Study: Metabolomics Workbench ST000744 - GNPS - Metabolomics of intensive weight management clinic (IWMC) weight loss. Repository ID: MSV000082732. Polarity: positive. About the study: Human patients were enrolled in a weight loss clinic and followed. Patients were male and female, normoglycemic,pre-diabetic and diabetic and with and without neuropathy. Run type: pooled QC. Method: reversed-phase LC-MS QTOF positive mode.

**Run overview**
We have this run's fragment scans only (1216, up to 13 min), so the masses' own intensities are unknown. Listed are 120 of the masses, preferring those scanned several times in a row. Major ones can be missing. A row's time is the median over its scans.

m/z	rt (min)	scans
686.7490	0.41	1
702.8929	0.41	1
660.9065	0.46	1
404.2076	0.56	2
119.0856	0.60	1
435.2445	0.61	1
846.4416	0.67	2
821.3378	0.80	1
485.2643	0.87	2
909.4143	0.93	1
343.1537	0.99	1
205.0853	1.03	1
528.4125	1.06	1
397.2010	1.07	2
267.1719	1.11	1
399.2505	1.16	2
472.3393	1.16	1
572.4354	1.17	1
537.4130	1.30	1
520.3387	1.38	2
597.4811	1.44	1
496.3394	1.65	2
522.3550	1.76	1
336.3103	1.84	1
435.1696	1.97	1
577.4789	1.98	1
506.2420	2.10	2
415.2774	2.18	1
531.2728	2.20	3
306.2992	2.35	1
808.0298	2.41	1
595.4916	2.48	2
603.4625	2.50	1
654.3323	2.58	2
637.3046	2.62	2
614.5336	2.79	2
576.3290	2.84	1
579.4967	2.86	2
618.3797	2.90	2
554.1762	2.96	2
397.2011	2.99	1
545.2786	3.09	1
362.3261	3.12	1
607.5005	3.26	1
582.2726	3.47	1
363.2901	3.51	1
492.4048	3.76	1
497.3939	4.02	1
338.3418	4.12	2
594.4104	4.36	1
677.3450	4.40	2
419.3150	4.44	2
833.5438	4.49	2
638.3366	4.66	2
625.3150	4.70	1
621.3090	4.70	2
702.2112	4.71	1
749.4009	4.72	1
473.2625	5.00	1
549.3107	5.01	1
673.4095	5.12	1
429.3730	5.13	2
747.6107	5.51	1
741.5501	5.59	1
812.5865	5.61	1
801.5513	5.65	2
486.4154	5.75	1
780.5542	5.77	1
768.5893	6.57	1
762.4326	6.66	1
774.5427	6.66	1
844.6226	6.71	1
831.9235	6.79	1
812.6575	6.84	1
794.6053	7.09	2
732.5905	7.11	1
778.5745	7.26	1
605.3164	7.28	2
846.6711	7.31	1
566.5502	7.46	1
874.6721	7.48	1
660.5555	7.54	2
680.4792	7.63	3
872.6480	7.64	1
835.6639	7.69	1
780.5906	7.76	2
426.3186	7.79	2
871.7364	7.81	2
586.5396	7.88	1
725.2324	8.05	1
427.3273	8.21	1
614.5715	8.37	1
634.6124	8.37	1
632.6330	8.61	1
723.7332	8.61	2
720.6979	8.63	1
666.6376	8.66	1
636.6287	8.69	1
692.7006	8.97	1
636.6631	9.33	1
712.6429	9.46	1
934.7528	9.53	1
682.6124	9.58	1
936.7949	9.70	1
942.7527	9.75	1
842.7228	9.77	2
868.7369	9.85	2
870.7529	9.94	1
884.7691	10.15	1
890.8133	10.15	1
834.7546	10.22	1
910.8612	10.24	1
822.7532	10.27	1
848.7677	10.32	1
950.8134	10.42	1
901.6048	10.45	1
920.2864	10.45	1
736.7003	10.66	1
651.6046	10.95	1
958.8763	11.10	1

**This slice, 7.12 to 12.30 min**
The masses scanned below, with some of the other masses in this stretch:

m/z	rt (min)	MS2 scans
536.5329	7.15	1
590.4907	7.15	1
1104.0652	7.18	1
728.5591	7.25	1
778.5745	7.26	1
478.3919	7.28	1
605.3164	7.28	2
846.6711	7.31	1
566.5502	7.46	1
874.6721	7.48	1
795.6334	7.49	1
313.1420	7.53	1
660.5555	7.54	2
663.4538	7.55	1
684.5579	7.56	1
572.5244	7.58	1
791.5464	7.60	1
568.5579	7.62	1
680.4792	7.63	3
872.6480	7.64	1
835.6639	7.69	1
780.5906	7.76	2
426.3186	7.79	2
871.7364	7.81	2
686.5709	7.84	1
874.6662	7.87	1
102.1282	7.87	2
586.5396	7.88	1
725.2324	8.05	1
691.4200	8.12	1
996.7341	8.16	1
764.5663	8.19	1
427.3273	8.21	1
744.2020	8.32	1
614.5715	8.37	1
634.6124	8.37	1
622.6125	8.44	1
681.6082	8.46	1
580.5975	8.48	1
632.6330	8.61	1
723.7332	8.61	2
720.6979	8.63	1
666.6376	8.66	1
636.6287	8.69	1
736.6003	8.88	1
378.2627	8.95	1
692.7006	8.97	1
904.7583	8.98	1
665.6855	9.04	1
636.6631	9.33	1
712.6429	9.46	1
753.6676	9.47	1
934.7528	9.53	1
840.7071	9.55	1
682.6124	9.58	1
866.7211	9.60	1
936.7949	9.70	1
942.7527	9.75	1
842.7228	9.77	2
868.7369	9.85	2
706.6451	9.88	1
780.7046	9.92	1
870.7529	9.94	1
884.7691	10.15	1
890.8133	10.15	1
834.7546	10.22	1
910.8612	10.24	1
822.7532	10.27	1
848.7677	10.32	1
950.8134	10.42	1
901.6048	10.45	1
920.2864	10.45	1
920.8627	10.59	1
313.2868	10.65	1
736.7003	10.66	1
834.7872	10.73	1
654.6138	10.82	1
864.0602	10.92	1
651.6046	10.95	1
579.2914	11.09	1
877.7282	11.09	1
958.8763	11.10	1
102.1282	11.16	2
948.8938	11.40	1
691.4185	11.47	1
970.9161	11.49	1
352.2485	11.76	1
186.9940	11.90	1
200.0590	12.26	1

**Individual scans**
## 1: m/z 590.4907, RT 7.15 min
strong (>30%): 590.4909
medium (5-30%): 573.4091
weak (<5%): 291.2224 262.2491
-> Ion formula probably C35H69KNO3+. This ion alone may not settle the call.

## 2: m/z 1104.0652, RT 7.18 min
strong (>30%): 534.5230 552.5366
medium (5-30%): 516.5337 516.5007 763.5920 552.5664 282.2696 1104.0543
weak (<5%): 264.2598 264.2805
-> Ion formula probably C70H139N2O6+. Much of the strong signal is not assigned to this ion.

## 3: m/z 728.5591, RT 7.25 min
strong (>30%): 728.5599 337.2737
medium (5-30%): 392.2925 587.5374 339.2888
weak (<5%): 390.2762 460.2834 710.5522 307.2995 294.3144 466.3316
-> A weak lead: PE O-36:3, C41H78NO7P, [M+H]+. Estimated probability 0.52.
Assigned peaks:
- m/z 307.2995 C21H39O+
- m/z 337.2737 C21H37O3+
- m/z 339.2888 C21H39O3+
- m/z 460.2834 C23H43NO6P+
- m/z 587.5374 C39H71O3+
- m/z 710.5522 C41H77NO6P+ loss of H2O
- m/z 728.5599 C41H79NO7P+ precursor

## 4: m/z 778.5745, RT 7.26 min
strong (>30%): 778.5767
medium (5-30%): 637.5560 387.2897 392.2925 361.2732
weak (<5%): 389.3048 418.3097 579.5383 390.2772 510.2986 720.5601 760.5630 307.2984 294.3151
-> A weak lead: PE O-40:6, C45H80NO7P, [M+H]+. Estimated probability 0.55.
Assigned peaks:
- m/z 361.2732 C23H37O3+
- m/z 387.2897 C25H39O3+
- m/z 389.3048 C25H41O3+
- m/z 510.2986 C27H45NO6P+
- m/z 637.5560 C43H73O3+
- m/z 760.5630 C45H79NO6P+ loss of H2O
- m/z 778.5767 C45H81NO7P+ precursor

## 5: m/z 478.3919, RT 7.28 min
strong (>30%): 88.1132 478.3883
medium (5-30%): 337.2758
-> Ion formula probably C29H52NO4+. A better scan would help confirm this.

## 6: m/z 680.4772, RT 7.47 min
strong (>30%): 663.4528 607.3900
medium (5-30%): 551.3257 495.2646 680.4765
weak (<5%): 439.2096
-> Likely Tris(2,4-di-tert-butylphenyl)phosphate, CC(C)(C)c1ccc(OP(=O)(Oc2ccc(C(C)(C)C)cc2C(C)(C)C)Oc2ccc(C(C)(C)C)cc2C(C)(C)C)c(C(C)(C)C)c1 (C42H63O4P, [M+NH4]+). Estimated probability 0.73. Class: Organic phosphoric acids and derivatives.
Assigned peaks:
- m/z 495.2646 C30H40O4P+
- m/z 551.3257 C34H48O4P+
- m/z 607.3900 C38H56O4P+ loss of C4H11N
- m/z 663.4528 C42H64O4P+ loss of NH3
- m/z 680.4765 C42H67NO4P+ precursor
Chance of each structure for C42H63O4P [M+NH4]+:
- 73% Tris(2,4-di-tert-butylphenyl)phosphate, CC(C)(C)c1ccc(OP(=O)(Oc2ccc(C(C)(C)C)cc2C(C)(C)C)Oc2ccc(C(C)(C)C)cc2C(C)(C)C)c(C(C)(C)C)c1
- 4% tris(3,5-ditert-butylphenyl) phosphate, CC(C)(C)c1cc(OP(=O)(Oc2cc(C(C)(C)C)cc(C(C)(C)C)c2)Oc2cc(C(C)(C)C)cc(C(C)(C)C)c2)cc(C(C)(C)C)c1
- 23% other

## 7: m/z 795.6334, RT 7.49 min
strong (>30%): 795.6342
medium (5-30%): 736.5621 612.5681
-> Likely formula C44H89N2O6P ([M+Na]+, ion C44H89N2NaO6P+). Estimated probability 0.95. Class: Sphingolipids.
Assigned peaks:
- m/z 736.5621 C41H80NNaO6P+ loss of C3H9N
- m/z 795.6342 C44H89N2NaO6P+ precursor

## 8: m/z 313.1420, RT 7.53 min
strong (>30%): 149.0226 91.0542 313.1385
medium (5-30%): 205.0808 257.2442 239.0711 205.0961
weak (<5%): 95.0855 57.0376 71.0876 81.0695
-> [M+H]+ of C19H20O4; probably Benzyl butyl phthalate, CCCCOC(=O)c1ccccc1C(=O)OCc1ccccc1 or a near isomer. Estimated probability 0.81. Class: Benzene and substituted derivatives.
Assigned peaks:
- m/z 91.0542 C7H7+
- m/z 95.0855 C7H11+
- m/z 149.0226 C8H5O3+
- m/z 239.0711 C15H11O3+ loss of C4H10O
Chance of each structure for C19H20O4 [M+H]+:
- 45% Benzyl butyl phthalate, CCCCOC(=O)c1ccccc1C(=O)OCc1ccccc1
- 55% other

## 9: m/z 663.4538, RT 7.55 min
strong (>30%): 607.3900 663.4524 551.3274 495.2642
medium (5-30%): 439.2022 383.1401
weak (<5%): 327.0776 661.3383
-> Appears at about the same time as scan 6, and the two masses fit one molecule, C42H63O4P, as [M+NH4]+ there and [M+H]+ here. [M+H]+ of Tris(2,4-di-tert-butylphenyl)phosphate (C42H63O4P); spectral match. c1cc(OP(=O)(Oc2ccc(C(C)(C)C)cc2C(C)(C)C)Oc2ccc(C(C)(C)C)cc2C(C)(C)C)c(C(C)(C)C)cc1C(C)(C)C. Belongs to Organic acids and derivatives > Organic phosphoric acids and derivatives.
Assigned peaks:
- m/z 383.1401 C22H24O4P+
- m/z 439.2022 C26H32O4P+
- m/z 495.2642 C30H40O4P+
- m/z 551.3274 C34H48O4P+
- m/z 607.3900 C38H56O4P+ loss of C4H8
- m/z 663.4524 C42H64O4P+ precursor

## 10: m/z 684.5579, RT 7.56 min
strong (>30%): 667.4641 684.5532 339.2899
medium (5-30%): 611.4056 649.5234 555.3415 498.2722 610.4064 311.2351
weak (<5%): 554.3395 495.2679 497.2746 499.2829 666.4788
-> Composition C43H74NO5+; not identified further. Much of the strong signal is not assigned to this ion.

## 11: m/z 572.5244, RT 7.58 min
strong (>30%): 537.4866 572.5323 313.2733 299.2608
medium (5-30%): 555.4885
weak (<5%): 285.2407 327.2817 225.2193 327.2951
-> Losses from the precursor: H2O + NH3 to 537.4866. Formula candidates: C34H70NO5+ 0.75. The first would be C34H66O5 as [M+NH4]+. Under C34H70NO5+: fragments: 537.4866 C34H65O4+, 313.2733 C19H37O3+. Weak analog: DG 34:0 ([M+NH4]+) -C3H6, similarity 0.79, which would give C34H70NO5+.

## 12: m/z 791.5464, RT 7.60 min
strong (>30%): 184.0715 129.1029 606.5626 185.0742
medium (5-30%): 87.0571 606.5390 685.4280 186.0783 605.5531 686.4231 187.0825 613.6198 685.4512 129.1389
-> Small ions: 129.1389 C7H17N2+, 129.1029 C6H13N2O+.

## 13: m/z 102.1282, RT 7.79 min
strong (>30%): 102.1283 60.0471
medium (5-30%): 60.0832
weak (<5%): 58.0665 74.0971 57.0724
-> Ion formula probably C6H16N+.

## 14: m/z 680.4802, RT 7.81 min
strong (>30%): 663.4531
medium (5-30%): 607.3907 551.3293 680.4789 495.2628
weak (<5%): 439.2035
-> [M+NH4]+ of C42H63O4P; probably Tris(2,4-di-tert-butylphenyl)phosphate, CC(C)(C)c1ccc(OP(=O)(Oc2ccc(C(C)(C)C)cc2C(C)(C)C)Oc2ccc(C(C)(C)C)cc2C(C)(C)C)c(C(C)(C)C)c1 or a near isomer. Estimated probability 0.75. Class: Organic phosphoric acids and derivatives.
Assigned peaks:
- m/z 495.2628 C30H40O4P+
- m/z 551.3293 C34H48O4P+
- m/z 607.3907 C38H56O4P+ loss of C4H11N
- m/z 663.4531 C42H64O4P+ loss of NH3
- m/z 680.4789 C42H67NO4P+ precursor
Chance of each structure for C42H63O4P [M+NH4]+:
- 42% Tris(2,4-di-tert-butylphenyl)phosphate, CC(C)(C)c1ccc(OP(=O)(Oc2ccc(C(C)(C)C)cc2C(C)(C)C)Oc2ccc(C(C)(C)C)cc2C(C)(C)C)c(C(C)(C)C)c1
- 58% other

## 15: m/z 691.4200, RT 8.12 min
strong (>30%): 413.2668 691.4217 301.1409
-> Ion formula probably C40H60NaO8+. A better scan would help confirm this. Estimated probability 0.82.
Assigned peaks:
- m/z 301.1409 C16H22NaO4+
- m/z 691.4217 C40H60NaO8+ precursor

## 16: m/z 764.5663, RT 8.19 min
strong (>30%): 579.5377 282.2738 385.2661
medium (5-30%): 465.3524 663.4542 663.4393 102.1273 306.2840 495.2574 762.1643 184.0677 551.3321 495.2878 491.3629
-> Small ions: 102.1273 C6H16N+.

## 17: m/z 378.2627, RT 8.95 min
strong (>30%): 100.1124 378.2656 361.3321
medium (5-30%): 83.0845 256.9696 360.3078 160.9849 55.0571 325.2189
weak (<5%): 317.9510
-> Ion formula probably C22H36NO4+. Estimated probability 0.58.
Assigned peaks:
- m/z 83.0845 C6H11+
- m/z 100.1124 C6H14N+
- m/z 378.2656 C22H36NO4+ precursor
Chance of each structure for C22H35NO4 [M+H]+:
- 16% CCCCCCCCOC(=O)c1ccccc1C(=O)OCCN(CC)CC
- 84% other

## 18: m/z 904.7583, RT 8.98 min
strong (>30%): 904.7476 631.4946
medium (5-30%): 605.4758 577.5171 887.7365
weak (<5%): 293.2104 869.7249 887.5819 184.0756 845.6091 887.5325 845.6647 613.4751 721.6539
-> Ion formula probably C55H102NO8+.
Assigned peaks:
- m/z 293.2104 C18H29O3+
- m/z 577.5171 C37H69O4+
- m/z 605.4758 C37H65O6+
- m/z 631.4946 C39H67O6+
- m/z 869.7249 C55H97O7+ loss of H2O + NH3
- m/z 887.7365 C55H99O8+ loss of NH3

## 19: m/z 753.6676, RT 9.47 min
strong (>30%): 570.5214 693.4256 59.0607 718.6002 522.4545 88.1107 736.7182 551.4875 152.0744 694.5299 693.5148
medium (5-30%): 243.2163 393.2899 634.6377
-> Ion formula probably C45H89N2O6+. This ion alone may not settle the call.

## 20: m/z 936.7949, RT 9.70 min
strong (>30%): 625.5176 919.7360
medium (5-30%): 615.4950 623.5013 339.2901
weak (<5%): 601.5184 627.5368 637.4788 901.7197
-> Likely formula C60H102O6 ([M+NH4]+, ion C60H106NO6+). Estimated probability 0.81.
Assigned peaks:
- m/z 339.2901 C21H39O3+
- m/z 615.4950 C39H67O5+
- m/z 623.5013 C41H67O4+
- m/z 625.5176 C41H69O4+

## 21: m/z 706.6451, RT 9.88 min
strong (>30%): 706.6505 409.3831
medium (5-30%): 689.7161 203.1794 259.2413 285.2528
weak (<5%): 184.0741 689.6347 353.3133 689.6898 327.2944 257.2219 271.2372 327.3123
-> Ion formula probably C48H84NO2+. A better scan would help confirm this.

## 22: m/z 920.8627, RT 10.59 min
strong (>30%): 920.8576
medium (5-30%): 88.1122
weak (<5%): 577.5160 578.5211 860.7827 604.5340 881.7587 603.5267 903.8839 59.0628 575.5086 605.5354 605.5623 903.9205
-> Ion formula probably C58H114NO6+. Estimated probability 0.74.
Assigned peaks:
- m/z 577.5160 C37H69O4+
- m/z 860.7827 C55H104O6+•
- m/z 920.8576 C58H114NO6+ precursor

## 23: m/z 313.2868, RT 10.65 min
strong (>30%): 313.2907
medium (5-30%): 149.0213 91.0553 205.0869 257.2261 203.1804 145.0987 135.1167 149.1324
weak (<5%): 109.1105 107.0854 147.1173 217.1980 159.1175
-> Small ions: 149.1324 C11H17+, 135.1167 C10H15+, 107.0854 C8H11+, 91.0553 C7H7+. Often a marker: 91.0553 (benzyl or tropylium); isomers are possible.

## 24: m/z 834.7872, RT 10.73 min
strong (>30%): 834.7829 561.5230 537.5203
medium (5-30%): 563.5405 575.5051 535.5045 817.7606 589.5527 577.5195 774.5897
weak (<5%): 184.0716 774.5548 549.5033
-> Level 3: C53H100O5 | [M+NH4]+ | TG O-50:2 or isomer. Compound class: ether triacylglycerol.
Assigned peaks:
- m/z 535.5045 C35H67O3+
- m/z 537.5203 C35H69O3+
- m/z 561.5230 C37H69O3+
- m/z 817.7606 C53H101O5+ loss of NH3
- m/z 834.7829 C53H104NO5+ precursor

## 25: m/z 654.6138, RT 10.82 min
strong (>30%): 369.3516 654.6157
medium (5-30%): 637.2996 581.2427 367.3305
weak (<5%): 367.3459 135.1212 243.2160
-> Formula candidates: C44H80NO2+ 0.23.

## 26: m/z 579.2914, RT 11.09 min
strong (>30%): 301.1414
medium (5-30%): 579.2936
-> Ion formula probably C32H44NaO8+. A better scan would help confirm this. Estimated probability 0.79.

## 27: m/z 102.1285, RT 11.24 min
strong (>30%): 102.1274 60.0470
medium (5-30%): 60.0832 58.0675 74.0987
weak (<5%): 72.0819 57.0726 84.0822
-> Ion formula probably C6H16N+. Much of the strong signal is not assigned to this ion.

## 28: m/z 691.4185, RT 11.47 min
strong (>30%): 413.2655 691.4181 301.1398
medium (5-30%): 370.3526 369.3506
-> Ion formula probably C40H60NaO8+. Estimated probability 0.68.
Assigned peaks:
- m/z 301.1398 C16H22NaO4+
- m/z 691.4181 C40H60NaO8+ precursor

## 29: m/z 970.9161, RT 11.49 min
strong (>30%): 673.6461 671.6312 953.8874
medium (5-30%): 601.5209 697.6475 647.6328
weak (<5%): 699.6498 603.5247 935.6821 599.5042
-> Ion formula probably C63H120NO5+. This ion alone may not settle the call. Estimated probability 0.85.
Assigned peaks:
- m/z 601.5209 C39H69O4+
- m/z 647.6328 C43H83O3+
- m/z 671.6312 C45H83O3+
- m/z 673.6461 C45H85O3+
- m/z 697.6475 C47H85O3+
- m/z 953.8874 C63H117O5+ loss of NH3

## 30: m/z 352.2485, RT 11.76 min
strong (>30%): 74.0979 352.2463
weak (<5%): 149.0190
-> Composition C20H34NO4+; not identified further. A better scan would help confirm this.

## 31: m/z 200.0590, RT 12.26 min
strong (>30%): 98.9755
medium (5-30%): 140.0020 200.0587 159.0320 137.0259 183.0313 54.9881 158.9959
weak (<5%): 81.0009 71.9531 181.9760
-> Probably not a sample metabolite as such: calcium adduct ion, CaC7H14NO3+. Estimated probability 0.58.

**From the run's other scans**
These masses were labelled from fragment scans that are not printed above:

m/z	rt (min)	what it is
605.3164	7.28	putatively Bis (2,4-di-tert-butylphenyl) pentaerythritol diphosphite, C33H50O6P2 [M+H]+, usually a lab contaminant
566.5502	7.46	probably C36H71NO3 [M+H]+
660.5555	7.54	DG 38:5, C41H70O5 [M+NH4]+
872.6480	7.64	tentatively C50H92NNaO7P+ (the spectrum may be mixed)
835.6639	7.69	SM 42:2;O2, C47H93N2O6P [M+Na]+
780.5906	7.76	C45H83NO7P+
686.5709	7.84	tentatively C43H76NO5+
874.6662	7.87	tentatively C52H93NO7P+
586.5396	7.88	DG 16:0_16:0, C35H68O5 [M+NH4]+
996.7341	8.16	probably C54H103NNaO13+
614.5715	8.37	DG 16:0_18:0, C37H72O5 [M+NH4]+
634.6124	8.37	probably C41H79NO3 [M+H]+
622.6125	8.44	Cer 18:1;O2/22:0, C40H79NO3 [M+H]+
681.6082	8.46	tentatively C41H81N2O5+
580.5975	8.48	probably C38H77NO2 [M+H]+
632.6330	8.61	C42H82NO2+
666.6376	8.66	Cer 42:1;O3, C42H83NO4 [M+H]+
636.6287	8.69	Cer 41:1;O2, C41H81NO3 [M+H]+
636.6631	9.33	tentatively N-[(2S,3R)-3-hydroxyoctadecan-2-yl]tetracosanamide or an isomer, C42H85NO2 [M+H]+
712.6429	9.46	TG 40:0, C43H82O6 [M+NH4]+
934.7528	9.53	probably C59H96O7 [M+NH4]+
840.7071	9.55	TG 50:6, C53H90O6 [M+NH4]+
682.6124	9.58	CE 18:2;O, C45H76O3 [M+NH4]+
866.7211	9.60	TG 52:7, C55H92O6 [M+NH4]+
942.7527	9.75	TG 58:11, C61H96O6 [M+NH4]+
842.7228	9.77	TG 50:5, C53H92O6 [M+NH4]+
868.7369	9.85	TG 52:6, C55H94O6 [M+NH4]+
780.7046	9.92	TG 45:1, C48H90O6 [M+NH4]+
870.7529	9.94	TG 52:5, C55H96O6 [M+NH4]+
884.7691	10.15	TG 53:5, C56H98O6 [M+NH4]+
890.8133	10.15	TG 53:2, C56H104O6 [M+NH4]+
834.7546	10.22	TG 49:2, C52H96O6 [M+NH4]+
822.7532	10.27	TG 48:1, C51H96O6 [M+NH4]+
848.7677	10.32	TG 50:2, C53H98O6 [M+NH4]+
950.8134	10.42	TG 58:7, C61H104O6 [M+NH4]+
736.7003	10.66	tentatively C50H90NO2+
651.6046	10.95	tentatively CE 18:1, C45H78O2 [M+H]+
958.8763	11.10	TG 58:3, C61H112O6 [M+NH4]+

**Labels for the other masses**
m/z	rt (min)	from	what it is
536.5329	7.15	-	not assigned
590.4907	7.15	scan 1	tentatively C35H69KNO3+
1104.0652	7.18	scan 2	tentatively C70H139N2O6+ (the spectrum may be mixed)
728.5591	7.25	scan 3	tentatively PE O-36:3, C41H78NO7P [M+H]+
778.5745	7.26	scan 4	tentatively PE O-40:6, C45H80NO7P [M+H]+
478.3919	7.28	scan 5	tentatively C29H52NO4+
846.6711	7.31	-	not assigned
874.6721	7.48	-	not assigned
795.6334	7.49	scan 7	probably C44H89N2O6P [M+Na]+
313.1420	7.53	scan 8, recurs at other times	likely Benzyl butyl phthalate or an isomer, C19H20O4 [M+H]+, usually a lab contaminant (perhaps background, or a peak's tail)
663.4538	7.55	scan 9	putatively Tris(2,4-di-tert-butylphenyl)phosphate, C42H63O4P [M+H]+, usually a lab contaminant
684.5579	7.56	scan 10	probably C43H74NO5+ (the spectrum may be mixed)
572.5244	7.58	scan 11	not assigned
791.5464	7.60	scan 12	not assigned
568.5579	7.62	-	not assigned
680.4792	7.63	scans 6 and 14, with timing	probably [M+NH4]+ of the molecule that gives 663.4538 (putatively Tris(2,4-di-tert-butylphenyl)phosphate), usually a lab contaminant
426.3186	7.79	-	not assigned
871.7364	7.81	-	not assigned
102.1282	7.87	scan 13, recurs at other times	tentatively C6H16N+ (perhaps background, or a peak's tail)
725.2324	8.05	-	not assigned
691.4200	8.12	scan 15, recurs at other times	tentatively C40H60NaO8+ (perhaps background, or a peak's tail)
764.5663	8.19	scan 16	not assigned
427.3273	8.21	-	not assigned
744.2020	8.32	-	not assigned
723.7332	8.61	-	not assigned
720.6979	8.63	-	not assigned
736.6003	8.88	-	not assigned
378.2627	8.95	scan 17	tentatively C22H36NO4+
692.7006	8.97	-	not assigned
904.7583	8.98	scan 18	tentatively C55H102NO8+
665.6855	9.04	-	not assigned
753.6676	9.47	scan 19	tentatively C45H89N2O6+
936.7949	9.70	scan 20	probably C60H102O6 [M+NH4]+
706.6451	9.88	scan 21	tentatively C48H84NO2+
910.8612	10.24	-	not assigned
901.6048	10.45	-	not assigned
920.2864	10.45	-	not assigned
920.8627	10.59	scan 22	tentatively C58H114NO6+
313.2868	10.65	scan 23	not assigned
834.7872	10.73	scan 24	tentatively TG O-50:2 or an isomer, C53H100O5 [M+NH4]+
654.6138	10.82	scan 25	not assigned
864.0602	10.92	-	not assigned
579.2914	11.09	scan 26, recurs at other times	tentatively C32H44NaO8+ (perhaps background, or a peak's tail)
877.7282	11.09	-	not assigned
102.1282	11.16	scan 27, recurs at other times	tentatively C6H16N+ (the spectrum may be mixed) (perhaps background, or a peak's tail)
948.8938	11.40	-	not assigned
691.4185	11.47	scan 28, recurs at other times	tentatively C40H60NaO8+ (perhaps background, or a peak's tail)
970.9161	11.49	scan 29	tentatively C63H120NO5+
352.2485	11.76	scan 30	probably C20H34NO4+
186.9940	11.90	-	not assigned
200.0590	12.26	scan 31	probably a calcium adduct ion

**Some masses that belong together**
- At 7.55 min, 2 masses probably come from one molecule, putatively Tris(2,4-di-tert-butylphenyl)phosphate (C42H63O4P), usually a lab contaminant: 663.4538 [M+H]+ and 680.4792 [M+NH4]+.